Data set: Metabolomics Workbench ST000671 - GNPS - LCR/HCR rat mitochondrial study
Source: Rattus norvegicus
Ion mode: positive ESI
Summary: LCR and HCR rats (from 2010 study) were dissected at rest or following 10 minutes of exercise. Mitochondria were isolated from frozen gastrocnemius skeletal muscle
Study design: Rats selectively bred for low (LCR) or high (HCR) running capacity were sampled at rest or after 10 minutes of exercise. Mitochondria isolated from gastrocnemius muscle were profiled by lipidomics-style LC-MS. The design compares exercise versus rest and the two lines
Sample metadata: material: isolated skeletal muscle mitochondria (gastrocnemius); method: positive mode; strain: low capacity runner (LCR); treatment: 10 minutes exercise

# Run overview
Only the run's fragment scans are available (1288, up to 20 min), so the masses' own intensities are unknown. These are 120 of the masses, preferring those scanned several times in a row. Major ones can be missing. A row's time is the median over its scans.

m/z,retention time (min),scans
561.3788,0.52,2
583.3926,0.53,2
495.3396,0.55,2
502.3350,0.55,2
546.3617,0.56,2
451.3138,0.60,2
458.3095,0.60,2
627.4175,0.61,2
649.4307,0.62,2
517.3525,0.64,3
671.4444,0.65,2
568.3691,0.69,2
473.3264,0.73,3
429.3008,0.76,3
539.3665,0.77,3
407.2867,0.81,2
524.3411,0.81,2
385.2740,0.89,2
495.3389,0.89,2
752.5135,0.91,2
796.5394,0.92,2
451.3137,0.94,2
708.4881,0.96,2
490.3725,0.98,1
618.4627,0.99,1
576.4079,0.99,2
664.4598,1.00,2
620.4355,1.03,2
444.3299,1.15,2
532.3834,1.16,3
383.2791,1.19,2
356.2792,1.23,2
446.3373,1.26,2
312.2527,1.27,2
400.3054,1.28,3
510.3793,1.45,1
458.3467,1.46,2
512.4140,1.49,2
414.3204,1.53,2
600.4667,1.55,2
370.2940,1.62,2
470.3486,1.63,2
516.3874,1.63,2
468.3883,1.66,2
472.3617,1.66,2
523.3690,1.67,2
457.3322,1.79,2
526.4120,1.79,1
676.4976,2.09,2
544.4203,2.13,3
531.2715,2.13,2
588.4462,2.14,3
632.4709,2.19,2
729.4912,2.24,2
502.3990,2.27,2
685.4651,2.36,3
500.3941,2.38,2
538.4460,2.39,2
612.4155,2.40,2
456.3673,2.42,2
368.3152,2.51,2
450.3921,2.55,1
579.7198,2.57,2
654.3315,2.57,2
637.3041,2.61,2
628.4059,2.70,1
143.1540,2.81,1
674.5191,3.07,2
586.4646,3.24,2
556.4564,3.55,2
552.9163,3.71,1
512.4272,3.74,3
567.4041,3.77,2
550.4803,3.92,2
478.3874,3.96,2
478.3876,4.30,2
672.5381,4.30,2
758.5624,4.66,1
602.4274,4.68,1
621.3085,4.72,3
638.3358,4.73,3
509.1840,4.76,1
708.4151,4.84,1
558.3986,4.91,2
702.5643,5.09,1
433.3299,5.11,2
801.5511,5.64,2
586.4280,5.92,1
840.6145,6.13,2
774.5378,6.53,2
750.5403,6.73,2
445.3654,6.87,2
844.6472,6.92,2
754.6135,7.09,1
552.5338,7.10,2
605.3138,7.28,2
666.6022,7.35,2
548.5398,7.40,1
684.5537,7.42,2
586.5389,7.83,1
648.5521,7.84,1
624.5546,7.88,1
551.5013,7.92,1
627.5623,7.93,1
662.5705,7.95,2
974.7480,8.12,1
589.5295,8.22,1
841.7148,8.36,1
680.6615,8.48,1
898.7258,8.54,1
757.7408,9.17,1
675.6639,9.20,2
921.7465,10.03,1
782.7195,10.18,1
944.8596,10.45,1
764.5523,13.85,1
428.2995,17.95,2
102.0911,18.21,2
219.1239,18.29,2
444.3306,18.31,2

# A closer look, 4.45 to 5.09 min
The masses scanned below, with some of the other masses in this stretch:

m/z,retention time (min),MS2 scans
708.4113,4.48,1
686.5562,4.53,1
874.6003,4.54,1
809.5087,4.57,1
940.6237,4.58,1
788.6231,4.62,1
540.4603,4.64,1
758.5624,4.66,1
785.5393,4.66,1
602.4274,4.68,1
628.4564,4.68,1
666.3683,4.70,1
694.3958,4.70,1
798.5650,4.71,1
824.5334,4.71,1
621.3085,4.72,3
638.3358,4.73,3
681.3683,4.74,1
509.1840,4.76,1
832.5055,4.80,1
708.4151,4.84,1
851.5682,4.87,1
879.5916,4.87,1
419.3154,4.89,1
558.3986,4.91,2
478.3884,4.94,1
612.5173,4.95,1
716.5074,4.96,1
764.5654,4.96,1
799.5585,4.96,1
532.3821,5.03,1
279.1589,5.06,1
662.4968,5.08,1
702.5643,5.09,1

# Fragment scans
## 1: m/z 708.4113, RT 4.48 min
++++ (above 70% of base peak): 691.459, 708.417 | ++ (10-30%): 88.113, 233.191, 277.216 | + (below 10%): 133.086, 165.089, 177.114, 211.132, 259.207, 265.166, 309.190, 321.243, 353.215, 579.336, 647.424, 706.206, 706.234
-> By mass alone: 133.086 C6H13O3+, 88.113 C5H14N+.

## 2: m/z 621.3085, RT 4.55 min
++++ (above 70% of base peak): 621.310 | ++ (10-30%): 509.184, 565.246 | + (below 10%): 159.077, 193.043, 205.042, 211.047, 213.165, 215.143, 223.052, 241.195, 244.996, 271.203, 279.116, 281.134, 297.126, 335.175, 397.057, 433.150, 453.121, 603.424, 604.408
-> C33H51O7P2+; most likely C33H50O7P2 as [M+H]+. No structure assigned. Estimated probability 0.94. Likely class: Benzene and substituted derivatives.
Peak formulas, by exact mass: m/z 215.143 C15H19O+; m/z 223.052 C11H12O3P+; m/z 241.195 C18H25+; m/z 453.121 C21H27O7P2+; m/z 509.184 C25H35O7P2+; m/z 565.246 C29H43O7P2+ (loss of C4H8); m/z 621.310 C33H51O7P2+ (precursor)

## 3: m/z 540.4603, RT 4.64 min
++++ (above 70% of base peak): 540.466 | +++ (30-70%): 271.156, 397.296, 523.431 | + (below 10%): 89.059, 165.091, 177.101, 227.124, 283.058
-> C32H62NO5+; most likely C32H58O5 as [M+NH4]+. No structure assigned.

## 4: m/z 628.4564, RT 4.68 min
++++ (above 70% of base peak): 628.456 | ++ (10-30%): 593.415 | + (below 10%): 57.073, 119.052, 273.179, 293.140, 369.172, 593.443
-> Ion formula probably C35H64NO8+. What was isolated is the M+2 isotope of that ion.

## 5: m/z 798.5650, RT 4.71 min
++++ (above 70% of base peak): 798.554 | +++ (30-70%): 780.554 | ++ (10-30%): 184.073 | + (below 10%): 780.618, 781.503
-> C44H81NO9P+; most likely C44H80NO9P as [M+H]+. No structure assigned. Estimated probability 0.88. Likely class: Glycerophospholipids.
Peak formulas, by exact mass: m/z 184.073 C5H15NO4P+; m/z 780.554 C44H79NO8P+ (loss of H2O)

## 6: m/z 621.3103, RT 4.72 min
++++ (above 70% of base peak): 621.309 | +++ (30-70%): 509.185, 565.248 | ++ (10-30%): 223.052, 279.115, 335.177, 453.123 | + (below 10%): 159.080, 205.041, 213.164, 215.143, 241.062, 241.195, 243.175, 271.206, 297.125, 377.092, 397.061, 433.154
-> C33H51O7P2+; most likely C33H50O7P2 as [M+H]+. No structure assigned. Estimated probability 0.95. Likely class: Benzene and substituted derivatives.
Peak formulas, by exact mass: m/z 215.143 C15H19O+; m/z 223.052 C11H12O3P+; m/z 271.206 C19H27O+; m/z 397.061 C17H19O7P2+; m/z 433.154 C19H31O7P2+; m/z 453.123 C21H27O7P2+; m/z 509.185 C25H35O7P2+; m/z 565.248 C29H43O7P2+ (loss of C4H8); m/z 621.309 C33H51O7P2+ (precursor)

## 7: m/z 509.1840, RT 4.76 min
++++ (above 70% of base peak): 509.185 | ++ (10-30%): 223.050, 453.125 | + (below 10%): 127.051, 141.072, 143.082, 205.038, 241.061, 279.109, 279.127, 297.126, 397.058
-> Reads as metal adduct ion. Estimated probability 0.66.

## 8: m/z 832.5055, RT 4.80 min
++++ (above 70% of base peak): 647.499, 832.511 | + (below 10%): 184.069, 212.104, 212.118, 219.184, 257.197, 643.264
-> [M+H]+ of PS 40:8, C46H74NO10P (rule-based lipid annotation).

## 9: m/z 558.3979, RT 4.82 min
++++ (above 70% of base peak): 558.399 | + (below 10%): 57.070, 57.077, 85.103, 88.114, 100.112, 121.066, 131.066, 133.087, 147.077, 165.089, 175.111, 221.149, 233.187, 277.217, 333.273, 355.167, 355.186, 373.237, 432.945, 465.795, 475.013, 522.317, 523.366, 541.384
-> By mass alone: 100.112 C6H14N+, 57.070 C4H9+.

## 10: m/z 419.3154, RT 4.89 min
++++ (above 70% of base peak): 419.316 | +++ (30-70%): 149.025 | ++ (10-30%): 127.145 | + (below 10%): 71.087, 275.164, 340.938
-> The ion is C26H43O4+. This scan alone may not settle the call.

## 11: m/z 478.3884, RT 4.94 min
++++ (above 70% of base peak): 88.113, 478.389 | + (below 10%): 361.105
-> Ion formula probably C29H52NO4+. This scan alone may not settle the call.

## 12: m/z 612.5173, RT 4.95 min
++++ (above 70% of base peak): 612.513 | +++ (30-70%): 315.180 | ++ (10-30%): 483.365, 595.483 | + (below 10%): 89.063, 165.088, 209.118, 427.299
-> Formula candidates: C36H70NO6+ 0.55. If C36H70NO6+: fragment formulas: 483.365 C28H51O6+, 315.180 C16H27O6+, 209.118 C12H17O3+.

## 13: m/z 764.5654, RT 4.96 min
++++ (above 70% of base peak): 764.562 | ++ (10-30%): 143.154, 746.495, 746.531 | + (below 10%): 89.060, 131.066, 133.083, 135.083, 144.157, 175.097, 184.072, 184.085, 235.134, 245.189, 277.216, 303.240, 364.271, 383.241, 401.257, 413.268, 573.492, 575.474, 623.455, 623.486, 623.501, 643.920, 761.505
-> By mass alone: 143.154 C8H19N2+, 89.060 C4H9O2+.

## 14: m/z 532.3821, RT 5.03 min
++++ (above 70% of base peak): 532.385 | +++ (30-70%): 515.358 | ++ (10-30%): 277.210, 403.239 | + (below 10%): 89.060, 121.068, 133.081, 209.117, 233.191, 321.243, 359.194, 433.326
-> Ion formula probably C28H54NO8+. The call may need more than this one scan. Estimated probability 0.71.
Possible structures for C28H50O8 [M+NH4]+ (probability): CC(C)(C)CC(C)(C)c1ccc(OCCOCCOCCOCCOCCOCCOCCO)cc1 41%; not listed 59%
Peak formulas, by exact mass: m/z 233.191 C16H25O+; m/z 515.358 C28H51O8+ (loss of NH3); m/z 532.385 C28H54NO8+ (precursor)

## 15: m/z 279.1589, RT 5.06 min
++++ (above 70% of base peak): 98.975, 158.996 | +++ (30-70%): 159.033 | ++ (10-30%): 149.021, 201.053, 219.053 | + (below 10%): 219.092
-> Reads as calcium adduct ion (CaC10H27N2O4+). Estimated probability 0.73.

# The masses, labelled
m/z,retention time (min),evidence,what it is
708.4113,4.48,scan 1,not assigned
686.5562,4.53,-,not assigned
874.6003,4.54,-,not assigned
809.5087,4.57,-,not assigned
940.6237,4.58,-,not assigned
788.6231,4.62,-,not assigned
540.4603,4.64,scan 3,"probably C32H58O5 [M+NH4]+, in a PEG-type series, so probably a contaminant"
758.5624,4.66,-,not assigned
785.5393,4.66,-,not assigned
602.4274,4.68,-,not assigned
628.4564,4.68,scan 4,perhaps an isotope peak of C35H64NO8+
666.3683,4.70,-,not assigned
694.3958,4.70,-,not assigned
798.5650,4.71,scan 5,probably C44H80NO9P [M+H]+
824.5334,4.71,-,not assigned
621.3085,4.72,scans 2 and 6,probably C33H50O7P2 [M+H]+
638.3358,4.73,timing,probably [M+NH4]+ of the molecule that gives 621.3085 (C33H50O7P2)
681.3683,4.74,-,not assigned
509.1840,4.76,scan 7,probably a metal adduct ion
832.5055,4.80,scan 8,"PS 40:8, C46H74NO10P [M+H]+"
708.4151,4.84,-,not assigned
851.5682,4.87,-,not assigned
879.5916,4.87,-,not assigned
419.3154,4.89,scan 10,probably C26H43O4+
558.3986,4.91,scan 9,not assigned
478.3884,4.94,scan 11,tentatively C29H52NO4+
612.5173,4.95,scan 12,not assigned
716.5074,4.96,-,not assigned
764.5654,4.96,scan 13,not assigned
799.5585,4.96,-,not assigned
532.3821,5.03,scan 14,tentatively C28H54NO8+
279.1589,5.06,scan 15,probably a calcium adduct ion
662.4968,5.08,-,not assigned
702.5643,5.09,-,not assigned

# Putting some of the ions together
- At 4.72 min, 2 masses probably come from one molecule, C33H50O7P2: 621.3085 [M+H]+ and 638.3358 [M+NH4]+.